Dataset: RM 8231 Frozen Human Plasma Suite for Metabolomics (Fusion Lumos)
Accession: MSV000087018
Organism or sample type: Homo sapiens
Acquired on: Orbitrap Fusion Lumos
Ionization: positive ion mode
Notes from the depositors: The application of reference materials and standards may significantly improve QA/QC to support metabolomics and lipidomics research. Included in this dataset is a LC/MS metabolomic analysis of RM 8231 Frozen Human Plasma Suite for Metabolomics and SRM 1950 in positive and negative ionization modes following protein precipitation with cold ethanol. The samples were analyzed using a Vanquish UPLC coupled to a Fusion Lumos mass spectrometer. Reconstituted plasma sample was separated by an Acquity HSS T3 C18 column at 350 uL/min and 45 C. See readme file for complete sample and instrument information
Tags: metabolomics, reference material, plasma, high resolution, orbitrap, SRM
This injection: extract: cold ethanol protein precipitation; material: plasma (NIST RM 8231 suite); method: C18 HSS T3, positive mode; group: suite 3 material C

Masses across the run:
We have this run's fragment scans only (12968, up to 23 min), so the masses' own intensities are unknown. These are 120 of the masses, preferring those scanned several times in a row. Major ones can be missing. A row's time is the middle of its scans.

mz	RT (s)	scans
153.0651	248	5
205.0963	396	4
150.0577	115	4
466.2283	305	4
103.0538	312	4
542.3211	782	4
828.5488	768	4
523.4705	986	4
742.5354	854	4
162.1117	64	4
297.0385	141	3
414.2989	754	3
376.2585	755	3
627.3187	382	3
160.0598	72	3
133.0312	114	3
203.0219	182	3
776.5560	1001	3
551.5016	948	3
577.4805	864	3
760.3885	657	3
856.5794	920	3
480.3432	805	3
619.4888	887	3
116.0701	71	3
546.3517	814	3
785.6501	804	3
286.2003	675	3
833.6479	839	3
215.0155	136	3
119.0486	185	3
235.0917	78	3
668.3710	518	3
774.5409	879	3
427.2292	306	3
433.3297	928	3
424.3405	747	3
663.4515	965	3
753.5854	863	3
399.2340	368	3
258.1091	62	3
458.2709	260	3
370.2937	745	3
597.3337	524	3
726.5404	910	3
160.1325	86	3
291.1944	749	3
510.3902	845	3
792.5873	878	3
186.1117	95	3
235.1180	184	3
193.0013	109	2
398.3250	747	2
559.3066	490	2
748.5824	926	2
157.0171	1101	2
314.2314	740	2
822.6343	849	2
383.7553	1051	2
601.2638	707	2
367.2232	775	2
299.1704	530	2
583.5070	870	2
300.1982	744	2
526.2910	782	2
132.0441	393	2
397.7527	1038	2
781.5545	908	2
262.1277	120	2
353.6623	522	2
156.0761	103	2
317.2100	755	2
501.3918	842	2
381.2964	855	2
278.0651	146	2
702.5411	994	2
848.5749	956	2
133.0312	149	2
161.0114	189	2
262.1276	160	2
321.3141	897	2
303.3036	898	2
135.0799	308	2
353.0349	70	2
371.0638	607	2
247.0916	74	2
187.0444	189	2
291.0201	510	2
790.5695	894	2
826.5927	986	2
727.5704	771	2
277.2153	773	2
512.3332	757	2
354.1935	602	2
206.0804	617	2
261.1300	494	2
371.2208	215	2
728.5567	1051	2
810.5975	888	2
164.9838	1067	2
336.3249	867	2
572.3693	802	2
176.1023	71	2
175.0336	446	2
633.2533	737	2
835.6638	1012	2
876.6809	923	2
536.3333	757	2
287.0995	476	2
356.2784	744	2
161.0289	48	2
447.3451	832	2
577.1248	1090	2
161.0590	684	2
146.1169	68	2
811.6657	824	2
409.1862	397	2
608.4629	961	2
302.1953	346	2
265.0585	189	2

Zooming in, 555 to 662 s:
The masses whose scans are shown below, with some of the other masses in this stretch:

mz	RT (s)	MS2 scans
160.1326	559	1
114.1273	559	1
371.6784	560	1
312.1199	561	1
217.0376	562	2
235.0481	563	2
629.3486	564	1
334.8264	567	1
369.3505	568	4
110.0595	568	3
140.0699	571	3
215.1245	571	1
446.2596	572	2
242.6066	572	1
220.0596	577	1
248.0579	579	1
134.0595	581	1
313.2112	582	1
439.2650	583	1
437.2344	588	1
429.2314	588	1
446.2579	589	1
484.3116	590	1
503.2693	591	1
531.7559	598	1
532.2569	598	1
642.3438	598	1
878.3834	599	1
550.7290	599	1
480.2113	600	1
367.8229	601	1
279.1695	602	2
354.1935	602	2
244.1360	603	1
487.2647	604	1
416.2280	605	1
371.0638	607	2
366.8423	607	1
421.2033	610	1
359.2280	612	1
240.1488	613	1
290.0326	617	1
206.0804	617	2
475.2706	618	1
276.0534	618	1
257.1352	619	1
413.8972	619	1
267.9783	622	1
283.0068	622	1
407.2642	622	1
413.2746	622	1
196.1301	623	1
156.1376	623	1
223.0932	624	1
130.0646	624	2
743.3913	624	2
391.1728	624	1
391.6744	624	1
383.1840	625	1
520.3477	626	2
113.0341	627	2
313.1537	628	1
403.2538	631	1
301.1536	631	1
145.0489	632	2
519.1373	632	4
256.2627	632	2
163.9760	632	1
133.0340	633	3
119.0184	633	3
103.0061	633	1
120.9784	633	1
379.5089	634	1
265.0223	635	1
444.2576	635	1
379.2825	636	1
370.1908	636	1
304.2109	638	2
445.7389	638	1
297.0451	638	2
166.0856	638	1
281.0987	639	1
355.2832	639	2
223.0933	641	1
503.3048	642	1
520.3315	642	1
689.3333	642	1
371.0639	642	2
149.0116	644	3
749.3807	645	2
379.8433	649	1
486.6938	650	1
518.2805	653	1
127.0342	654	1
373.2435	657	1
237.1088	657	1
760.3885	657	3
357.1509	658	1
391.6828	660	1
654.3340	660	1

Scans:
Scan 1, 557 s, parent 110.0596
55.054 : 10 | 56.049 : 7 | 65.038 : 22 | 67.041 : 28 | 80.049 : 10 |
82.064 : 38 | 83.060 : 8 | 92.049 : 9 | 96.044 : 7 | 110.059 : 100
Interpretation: Assigned ions: 96.044 C5H6NO+, 92.049 C6H6N+, 82.064 C5H8N+, 80.049 C5H6N+, 65.038 C5H5+, 55.054 C4H7+. Ion formula C6H8NO+; adduct and structure open.

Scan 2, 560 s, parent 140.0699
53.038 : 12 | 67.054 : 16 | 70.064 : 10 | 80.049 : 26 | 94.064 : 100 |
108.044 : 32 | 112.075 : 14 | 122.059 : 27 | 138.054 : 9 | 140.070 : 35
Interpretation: Ion formula C7H10NO2+; adduct and structure open.
Possible structures (probability): deferiprone, Cc1c(O)c(=O)ccn1C as [M+H]+ 0.07 | 5-(hydroxymethyl)-1-methylpyrrole-2-carbaldehyde, Cn1c(C=O)ccc1CO as [M+H]+ 0.06 | 1,4-dimethylpyridin-1-ium-2,3-diol, Cc1cc[n+](C)c(O)c1O as [M+H]+ 0.03 | something else 0.84

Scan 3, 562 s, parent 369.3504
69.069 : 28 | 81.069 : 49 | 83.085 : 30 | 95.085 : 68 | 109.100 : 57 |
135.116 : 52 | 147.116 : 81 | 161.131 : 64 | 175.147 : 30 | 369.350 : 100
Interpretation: Assigned ions: 147.116 C11H15+, 95.085 C7H11+. Ion formula C27H45+; adduct and structure open. Likely class: Steroids and steroid derivatives.

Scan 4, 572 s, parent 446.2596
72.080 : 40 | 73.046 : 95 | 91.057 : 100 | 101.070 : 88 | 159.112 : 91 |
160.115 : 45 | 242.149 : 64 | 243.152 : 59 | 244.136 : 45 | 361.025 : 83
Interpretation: Likely formula C19H35N5O7 ([M+H]+, ion C19H36N5O7+). This scan alone may not settle the call.
Possible structures for C19H35N5O7 [M+H]+ (probability): CC(C)CC(NC(=O)C(CCC(N)=O)NC(=O)C(NC(=O)C(N)CO)C(C)C)C(=O)O (in silico) 0.10 | something else 0.90

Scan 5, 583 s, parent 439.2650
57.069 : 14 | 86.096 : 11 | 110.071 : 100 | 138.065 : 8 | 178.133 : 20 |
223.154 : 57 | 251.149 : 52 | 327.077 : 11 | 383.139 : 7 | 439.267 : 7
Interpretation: Fragment formulas: 251.149 C12H19N4O2+, 223.154 C11H19N4O+, 178.133 C10H16N3+, 110.071 C5H8N3+, 86.096 C5H12N+, 57.069 C4H9+. Likely formula C20H34N6O5 ([M+H]+, ion C20H35N6O5+).

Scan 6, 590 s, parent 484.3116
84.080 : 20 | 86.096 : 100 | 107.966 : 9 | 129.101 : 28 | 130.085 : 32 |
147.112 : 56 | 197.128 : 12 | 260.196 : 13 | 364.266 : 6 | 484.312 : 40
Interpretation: Fragments: 147.112 C6H15N2O2+, 130.085 C6H12NO2+, 86.096 C5H12N+. Likely formula C23H41N5O6 ([M+H]+, ion C23H42N5O6+).
Possible structures for C23H41N5O6 [M+H]+ (probability): CCC(C)C(NC(=O)C1CCC(=O)N1)C(=O)NC(CC(C)C)C(=O)NC(CCCCN)C(=O)O (in silico) 0.05 | CC(C)CC(NC(=O)C(CC(C)C)NC(=O)C1CCC(=O)N1)C(=O)NC(CCCCN)C(=O)O (in silico) 0.05 | something else 0.90

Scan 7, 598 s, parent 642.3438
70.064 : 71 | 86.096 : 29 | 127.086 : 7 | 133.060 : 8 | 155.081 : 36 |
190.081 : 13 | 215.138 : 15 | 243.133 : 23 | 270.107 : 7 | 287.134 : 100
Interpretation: Assigned ions: 155.081 C7H11N2O2+, 86.096 C5H12N+, 70.064 C4H8N+. Likely formula C28H47N7O10 ([M+H]+, ion C28H48N7O10+).

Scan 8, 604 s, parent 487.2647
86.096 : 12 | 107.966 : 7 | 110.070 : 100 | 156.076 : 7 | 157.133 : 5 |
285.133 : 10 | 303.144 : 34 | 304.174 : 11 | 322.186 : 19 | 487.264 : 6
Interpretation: Assigned ions: 322.186 C15H24N5O3+, 110.070 C5H8N3+. Likely formula C24H34N6O5 ([M+H]+, ion C24H35N6O5+).
Possible structures for C24H34N6O5 [M+H]+ (probability): CC(C)CC(NC(=O)C(C)N)C(=O)NC(Cc1cnc[nH]1)C(=O)NC(Cc1ccccc1)C(=O)O (in silico) 0.09 | CCC(C)C(NC(=O)C(C)N)C(=O)NC(Cc1cnc[nH]1)C(=O)NC(Cc1ccccc1)C(=O)O (in silico) 0.07 | something else 0.84

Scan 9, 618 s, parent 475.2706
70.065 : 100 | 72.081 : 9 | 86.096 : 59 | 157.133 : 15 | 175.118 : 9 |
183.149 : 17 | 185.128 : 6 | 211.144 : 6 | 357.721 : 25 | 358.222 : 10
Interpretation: By mass alone: 86.096 C5H12N+, 72.081 C4H10N+, 70.065 C4H8N+. Commonly read as 86.096 (leucine or isoleucine immonium), 70.065 (proline immonium), though other structures fit.

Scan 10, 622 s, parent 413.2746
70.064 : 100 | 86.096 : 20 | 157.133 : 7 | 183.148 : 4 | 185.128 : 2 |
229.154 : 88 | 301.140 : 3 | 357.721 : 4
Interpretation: Fragments: 229.154 C11H21N2O3+, 70.064 C4H8N+. Likely formula C20H36N4O5 ([M+H]+, ion C20H37N4O5+).

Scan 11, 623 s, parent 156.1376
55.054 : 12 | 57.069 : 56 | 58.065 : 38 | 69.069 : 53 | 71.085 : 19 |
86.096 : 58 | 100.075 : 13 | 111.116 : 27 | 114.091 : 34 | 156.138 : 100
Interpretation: Fragment formulas: 86.096 C5H12N+, 69.069 C5H9+, 57.069 C4H9+. Ion formula C9H18NO+; adduct and structure open.

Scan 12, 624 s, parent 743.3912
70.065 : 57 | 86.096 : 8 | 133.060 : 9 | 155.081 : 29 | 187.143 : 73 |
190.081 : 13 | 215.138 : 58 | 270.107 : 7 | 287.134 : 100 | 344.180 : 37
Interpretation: Fragment formulas: 215.138 C10H19N2O3+, 187.143 C9H19N2O2+, 155.081 C7H11N2O2+, 70.065 C4H8N+. Likely formula C32H54N8O12 ([M+H]+, ion C32H55N8O12+).

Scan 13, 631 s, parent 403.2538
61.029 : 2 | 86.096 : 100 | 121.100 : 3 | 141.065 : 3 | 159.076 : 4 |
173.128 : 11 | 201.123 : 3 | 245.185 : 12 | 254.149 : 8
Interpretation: Fragments: 245.185 C12H25N2O3+, 173.128 C8H17N2O2+, 86.096 C5H12N+. Likely formula C18H34N4O6 ([M+H]+, ion C18H35N4O6+).

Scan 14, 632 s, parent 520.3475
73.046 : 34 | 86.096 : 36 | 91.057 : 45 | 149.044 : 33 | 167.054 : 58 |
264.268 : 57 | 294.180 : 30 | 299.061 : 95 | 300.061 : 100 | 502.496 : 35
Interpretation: Assigned ions: 264.268 C18H34N+, 167.054 C6H7N4O2+, 86.096 C5H12N+. Likely formula C27H45N5O5 ([M+H]+, ion C27H46N5O5+).

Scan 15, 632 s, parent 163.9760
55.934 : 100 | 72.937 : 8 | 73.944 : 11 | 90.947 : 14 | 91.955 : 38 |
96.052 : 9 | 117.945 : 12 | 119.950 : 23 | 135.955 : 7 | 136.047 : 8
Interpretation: Reads as inorganic or metal-containing ion.

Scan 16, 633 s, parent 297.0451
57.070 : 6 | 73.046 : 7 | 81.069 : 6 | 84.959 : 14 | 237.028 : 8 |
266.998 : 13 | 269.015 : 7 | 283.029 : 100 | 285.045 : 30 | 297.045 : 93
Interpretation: By mass alone: 81.069 C6H9+, 57.070 C4H9+.

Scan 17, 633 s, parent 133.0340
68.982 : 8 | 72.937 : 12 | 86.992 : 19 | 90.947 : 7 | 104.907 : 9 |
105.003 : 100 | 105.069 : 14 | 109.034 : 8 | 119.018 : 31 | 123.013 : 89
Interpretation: Likely magnesium adduct ion: MgC3H9O4+.

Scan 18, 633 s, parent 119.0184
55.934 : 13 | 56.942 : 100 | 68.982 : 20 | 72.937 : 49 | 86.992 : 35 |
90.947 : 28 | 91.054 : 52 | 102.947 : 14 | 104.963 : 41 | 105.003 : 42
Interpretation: Reads as inorganic or metal-containing ion.

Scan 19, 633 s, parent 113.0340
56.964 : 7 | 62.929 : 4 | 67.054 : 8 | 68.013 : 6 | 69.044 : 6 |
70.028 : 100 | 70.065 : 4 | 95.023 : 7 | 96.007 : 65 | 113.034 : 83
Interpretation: Tentatively Uracil, O=c1cc[nH]c(=O)[nH]1 (C4H4N2O2, [M+H]+).
Possible structures for C4H4N2O2 [M+H]+ (probability): Uracil, O=c1cc[nH]c(=O)[nH]1 0.61 | something else 0.39

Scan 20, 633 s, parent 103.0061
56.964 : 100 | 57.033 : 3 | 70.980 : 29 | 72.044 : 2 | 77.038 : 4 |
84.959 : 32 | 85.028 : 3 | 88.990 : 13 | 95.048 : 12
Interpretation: Reads as inorganic or metal-containing ion.

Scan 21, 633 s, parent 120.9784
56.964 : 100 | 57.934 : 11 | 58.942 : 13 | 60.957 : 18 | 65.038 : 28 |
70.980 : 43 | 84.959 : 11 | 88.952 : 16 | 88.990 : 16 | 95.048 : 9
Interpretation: Mass differences fit CH4O to 88.952, C2H4O2 to 60.957.

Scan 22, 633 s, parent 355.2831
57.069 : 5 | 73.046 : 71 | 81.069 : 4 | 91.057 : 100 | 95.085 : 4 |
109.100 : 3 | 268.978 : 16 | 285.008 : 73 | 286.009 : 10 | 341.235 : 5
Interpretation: Reads as siloxane background ion.

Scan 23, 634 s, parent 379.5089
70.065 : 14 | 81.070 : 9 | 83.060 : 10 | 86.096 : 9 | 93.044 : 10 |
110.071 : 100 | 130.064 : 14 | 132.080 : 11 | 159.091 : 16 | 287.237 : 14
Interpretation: By mass alone: 159.091 C10H11N2+, 132.080 C9H10N+, 130.064 C9H8N+, 110.071 C5H8N3+, 70.065 C4H8N+. Commonly read as 159.091 (tryptophan immonium), 110.071 (histidine immonium), though other structures fit.

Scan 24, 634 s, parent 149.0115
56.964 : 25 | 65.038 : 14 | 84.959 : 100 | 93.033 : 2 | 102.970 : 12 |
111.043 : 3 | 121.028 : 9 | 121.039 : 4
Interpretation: Likely calcium adduct ion: CaC3H9O4+. This scan alone may not settle the call.

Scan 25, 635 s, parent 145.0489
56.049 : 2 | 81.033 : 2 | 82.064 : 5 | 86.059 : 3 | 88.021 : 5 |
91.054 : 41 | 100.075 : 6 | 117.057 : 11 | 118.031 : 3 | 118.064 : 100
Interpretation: Tentative composition C6H9O4+. This scan alone may not settle the call. Some main peaks are unassigned, so the spectrum may be mixed.

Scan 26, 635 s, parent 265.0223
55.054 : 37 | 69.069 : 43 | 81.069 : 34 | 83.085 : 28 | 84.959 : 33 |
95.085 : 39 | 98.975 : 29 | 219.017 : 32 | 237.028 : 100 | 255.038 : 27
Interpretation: Mass differences fit CO to 237.028, CH2O2 to 219.017, C6H12O6 to 84.959. By mass alone: 55.054 C4H7+.

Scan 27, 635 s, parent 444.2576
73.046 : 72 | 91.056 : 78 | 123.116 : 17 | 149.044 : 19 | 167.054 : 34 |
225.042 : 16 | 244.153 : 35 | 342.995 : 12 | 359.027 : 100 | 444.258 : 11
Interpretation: Reads as siloxane background ion.

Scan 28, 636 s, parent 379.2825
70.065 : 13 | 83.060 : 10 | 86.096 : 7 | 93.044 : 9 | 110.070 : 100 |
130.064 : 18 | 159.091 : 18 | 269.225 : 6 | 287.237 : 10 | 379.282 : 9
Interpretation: By mass alone: 159.091 C10H11N2+, 130.064 C9H8N+, 110.070 C5H8N3+, 83.060 C4H7N2+, 70.065 C4H8N+. Commonly read as 159.091 (tryptophan immonium), 130.064 (indole methylene), 110.070 (histidine immonium), though other structures fit.

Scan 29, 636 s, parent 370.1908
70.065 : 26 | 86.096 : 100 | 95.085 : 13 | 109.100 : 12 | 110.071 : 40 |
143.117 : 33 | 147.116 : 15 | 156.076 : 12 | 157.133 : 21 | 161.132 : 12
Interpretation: By mass alone: 157.133 C8H17N2O+, 143.117 C7H15N2O+, 110.071 C5H8N3+, 86.096 C5H12N+, 70.065 C4H8N+. Commonly read as 110.071 (histidine immonium), 86.096 (leucine or isoleucine immonium), 70.065 (proline immonium), though other structures fit.

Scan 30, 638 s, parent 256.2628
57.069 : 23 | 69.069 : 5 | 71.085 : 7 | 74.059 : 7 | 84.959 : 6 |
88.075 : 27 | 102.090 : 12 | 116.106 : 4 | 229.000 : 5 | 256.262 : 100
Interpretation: Fragments: 102.090 C5H12NO+, 88.075 C4H10NO+, 74.059 C3H8NO+, 71.085 C5H11+, 69.069 C5H9+, 57.069 C4H9+. Likely Palmitamide, CCCCCCCCCCCCCCCC(N)=O or a close isomer (C16H33NO, [M+H]+).

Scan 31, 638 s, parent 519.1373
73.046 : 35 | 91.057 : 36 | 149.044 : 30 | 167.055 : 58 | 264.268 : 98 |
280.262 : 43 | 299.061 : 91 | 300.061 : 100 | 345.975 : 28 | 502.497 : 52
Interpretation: Reads as siloxane background ion. This scan alone may not settle the call.

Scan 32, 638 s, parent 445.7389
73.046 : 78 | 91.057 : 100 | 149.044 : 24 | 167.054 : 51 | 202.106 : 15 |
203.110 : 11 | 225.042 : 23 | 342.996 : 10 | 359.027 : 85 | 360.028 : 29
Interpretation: Reads as siloxane background ion.

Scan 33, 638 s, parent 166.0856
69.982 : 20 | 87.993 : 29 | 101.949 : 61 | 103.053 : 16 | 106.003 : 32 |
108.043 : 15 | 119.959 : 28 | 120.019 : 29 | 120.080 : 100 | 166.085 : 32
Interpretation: Fragments: 120.080 C8H10N+, 103.053 C8H7+. Tentatively Phenylalanine, NC(Cc1ccccc1)C(=O)O (C9H11NO2, [M+H]+).
Possible structures for C9H11NO2 [M+H]+ (probability): Phenylalanine, NC(Cc1ccccc1)C(=O)O 0.58 | something else 0.42

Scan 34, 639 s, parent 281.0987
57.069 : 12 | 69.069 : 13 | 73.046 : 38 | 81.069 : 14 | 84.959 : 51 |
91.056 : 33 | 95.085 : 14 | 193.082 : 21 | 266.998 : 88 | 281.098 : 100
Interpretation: Likely calcium adduct ion: CaC12H21N2OS+.

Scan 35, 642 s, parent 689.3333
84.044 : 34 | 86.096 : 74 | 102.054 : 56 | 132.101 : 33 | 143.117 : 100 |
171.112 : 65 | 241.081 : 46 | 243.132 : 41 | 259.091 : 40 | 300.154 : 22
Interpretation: Assigned product ions: 171.112 C8H15N2O2+, 143.117 C7H15N2O+, 102.054 C4H8NO2+, 86.096 C5H12N+. Likely formula C29H48N6O13 ([M+H]+, ion C29H49N6O13+).

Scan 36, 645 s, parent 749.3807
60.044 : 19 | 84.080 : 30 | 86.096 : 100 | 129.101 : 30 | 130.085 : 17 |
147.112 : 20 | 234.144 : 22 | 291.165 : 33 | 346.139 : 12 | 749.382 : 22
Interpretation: Fragments: 147.112 C6H15N2O2+, 129.101 C6H13N2O+, 86.096 C5H12N+, 84.080 C5H10N+. Likely formula C34H52N8O11 ([M+H]+, ion C34H53N8O11+).

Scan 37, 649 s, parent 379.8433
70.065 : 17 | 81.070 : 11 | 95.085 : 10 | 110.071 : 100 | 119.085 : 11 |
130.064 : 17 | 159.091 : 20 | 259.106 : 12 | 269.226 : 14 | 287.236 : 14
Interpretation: By mass alone: 159.091 C10H11N2+, 130.064 C9H8N+, 110.071 C5H8N3+, 81.070 C6H9+, 70.065 C4H8N+. Commonly read as 159.091 (tryptophan immonium), 130.064 (indole methylene), 110.071 (histidine immonium), though other structures fit.

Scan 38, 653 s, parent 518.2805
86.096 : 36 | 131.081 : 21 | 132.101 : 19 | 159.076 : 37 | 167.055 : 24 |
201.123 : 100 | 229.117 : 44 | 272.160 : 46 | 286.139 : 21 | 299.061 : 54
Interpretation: Assigned ions: 229.117 C10H17N2O4+, 201.123 C9H17N2O3+, 159.076 C6H11N2O3+, 132.101 C6H14NO2+, 131.081 C5H11N2O2+, 86.096 C5H12N+. Likely formula C22H39N5O9 ([M+H]+, ion C22H40N5O9+).

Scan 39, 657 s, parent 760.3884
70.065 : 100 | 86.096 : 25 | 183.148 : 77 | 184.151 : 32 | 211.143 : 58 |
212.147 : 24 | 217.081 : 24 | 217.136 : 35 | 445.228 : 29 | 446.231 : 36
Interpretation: Assigned product ions: 183.148 C10H19N2O+, 70.065 C4H8N+. Likely formula C33H57N7O11S ([M+H]+, ion C33H58N7O11S+).

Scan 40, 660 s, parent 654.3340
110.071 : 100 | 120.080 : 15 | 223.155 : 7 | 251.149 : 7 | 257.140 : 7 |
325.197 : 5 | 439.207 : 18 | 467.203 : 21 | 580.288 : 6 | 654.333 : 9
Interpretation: Fragment formulas: 120.080 C8H10N+, 110.071 C5H8N3+. Likely formula C31H43N9O7 ([M+H]+, ion C31H44N9O7+).
Possible structures for C31H43N9O7 [M+H]+ (probability): CC(C)CC(NC(=O)C(Cc1cnc[nH]1)NC(=O)C(Cc1ccccc1)NC(=O)C(C)NC(=O)C1CCC(=O)N1)C(=O)NCC(N)=O (in silico) 0.12 | CCC(C)C(NC(=O)C(Cc1cnc[nH]1)NC(=O)C(Cc1ccccc1)NC(=O)C(C)NC(=O)C1CCC(=O)N1)C(=O)NCC(N)=O (in silico) 0.03 | something else 0.85

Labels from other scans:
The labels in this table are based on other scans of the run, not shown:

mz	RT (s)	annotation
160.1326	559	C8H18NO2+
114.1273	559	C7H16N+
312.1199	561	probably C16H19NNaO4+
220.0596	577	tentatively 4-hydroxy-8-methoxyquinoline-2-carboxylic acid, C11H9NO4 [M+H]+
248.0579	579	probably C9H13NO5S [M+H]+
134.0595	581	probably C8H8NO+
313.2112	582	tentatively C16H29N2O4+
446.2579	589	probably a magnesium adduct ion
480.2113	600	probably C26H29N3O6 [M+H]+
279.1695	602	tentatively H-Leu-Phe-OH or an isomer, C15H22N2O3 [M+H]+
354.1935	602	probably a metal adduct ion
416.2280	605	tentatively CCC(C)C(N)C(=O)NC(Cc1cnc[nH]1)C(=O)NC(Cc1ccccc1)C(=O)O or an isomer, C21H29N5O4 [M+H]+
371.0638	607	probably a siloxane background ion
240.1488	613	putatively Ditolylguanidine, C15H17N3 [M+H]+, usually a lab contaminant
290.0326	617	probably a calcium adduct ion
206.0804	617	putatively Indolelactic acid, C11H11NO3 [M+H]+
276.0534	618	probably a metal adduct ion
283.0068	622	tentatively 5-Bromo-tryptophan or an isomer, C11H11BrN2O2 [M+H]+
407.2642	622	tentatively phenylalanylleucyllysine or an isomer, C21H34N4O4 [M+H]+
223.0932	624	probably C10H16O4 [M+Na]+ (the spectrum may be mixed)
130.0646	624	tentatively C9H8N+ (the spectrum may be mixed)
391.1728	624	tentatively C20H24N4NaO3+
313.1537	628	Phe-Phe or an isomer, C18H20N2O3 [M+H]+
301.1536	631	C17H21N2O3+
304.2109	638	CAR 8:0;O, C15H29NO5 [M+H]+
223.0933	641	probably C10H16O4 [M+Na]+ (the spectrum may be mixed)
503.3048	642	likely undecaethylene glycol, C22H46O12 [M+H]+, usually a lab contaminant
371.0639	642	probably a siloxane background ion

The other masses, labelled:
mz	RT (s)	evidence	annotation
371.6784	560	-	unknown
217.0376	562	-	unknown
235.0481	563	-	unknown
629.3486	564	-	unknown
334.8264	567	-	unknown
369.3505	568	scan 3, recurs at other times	C27H45+ (perhaps background, or a peak's tail)
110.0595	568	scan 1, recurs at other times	C6H8NO+ (perhaps background, or a peak's tail)
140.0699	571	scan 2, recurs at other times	C7H10NO2+ (perhaps background, or a peak's tail)
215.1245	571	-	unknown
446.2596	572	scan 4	probably C19H35N5O7 [M+H]+
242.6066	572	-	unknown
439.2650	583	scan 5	probably C20H34N6O5 [M+H]+
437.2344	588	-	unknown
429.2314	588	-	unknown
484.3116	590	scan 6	probably C23H41N5O6 [M+H]+
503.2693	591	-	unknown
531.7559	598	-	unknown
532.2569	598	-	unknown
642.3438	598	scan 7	probably C28H47N7O10 [M+H]+
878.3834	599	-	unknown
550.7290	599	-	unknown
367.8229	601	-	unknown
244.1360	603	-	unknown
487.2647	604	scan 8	probably C24H34N6O5 [M+H]+
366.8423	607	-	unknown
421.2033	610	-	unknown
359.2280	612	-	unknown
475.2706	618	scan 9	unknown
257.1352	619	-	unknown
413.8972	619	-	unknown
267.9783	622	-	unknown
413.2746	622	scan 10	probably C20H36N4O5 [M+H]+
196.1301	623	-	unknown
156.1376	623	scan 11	C9H18NO+
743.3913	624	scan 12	probably C32H54N8O12 [M+H]+
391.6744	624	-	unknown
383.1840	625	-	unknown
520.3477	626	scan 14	probably C27H45N5O5 [M+H]+
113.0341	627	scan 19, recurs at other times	tentatively Uracil, C4H4N2O2 [M+H]+ (perhaps background, or a peak's tail)
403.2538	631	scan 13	probably C18H34N4O6 [M+H]+
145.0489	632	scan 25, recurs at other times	tentatively C6H9O4+ (the spectrum may be mixed) (perhaps background, or a peak's tail)
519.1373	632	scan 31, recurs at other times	probably a siloxane background ion (perhaps background, or a peak's tail)
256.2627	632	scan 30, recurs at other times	likely Palmitamide or an isomer, C16H33NO [M+H]+, usually a lab contaminant (perhaps background, or a peak's tail)
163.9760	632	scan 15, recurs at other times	probably an inorganic or metal-containing ion (perhaps background, or a peak's tail)
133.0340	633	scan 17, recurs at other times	probably a magnesium adduct ion (perhaps background, or a peak's tail)
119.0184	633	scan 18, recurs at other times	probably an inorganic or metal-containing ion (perhaps background, or a peak's tail)
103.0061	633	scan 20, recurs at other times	probably an inorganic or metal-containing ion (perhaps background, or a peak's tail)
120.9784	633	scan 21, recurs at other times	unknown (perhaps background, or a peak's tail)
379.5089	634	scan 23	unknown
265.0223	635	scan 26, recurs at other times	unknown (perhaps background, or a peak's tail)
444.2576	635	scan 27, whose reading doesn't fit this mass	unknown
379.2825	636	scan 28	unknown
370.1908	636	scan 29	unknown
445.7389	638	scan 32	probably a siloxane background ion
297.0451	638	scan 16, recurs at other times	unknown (perhaps background, or a peak's tail)
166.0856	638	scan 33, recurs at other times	tentatively Phenylalanine, C9H11NO2 [M+H]+ (perhaps background, or a peak's tail)
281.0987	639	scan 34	probably a calcium adduct ion
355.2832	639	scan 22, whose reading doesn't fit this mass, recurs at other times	unknown (perhaps background, or a peak's tail)
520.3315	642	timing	probably [M+NH4]+ of the molecule that gives 503.3048 (likely undecaethylene glycol), usually a lab contaminant
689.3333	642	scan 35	probably C29H48N6O13 [M+H]+
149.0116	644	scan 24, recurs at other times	probably a calcium adduct ion (perhaps background, or a peak's tail)
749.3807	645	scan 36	probably C34H52N8O11 [M+H]+
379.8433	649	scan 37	unknown
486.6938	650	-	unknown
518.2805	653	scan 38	probably C22H39N5O9 [M+H]+
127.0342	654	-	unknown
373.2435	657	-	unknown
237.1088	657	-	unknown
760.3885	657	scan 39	probably C33H57N7O11S [M+H]+
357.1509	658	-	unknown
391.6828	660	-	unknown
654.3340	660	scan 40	probably C31H43N9O7 [M+H]+

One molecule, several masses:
- At 642 s, 2 masses probably come from one molecule, likely undecaethylene glycol (C22H46O12), usually a lab contaminant: 503.3048 [M+H]+ and 520.3315 [M+NH4]+.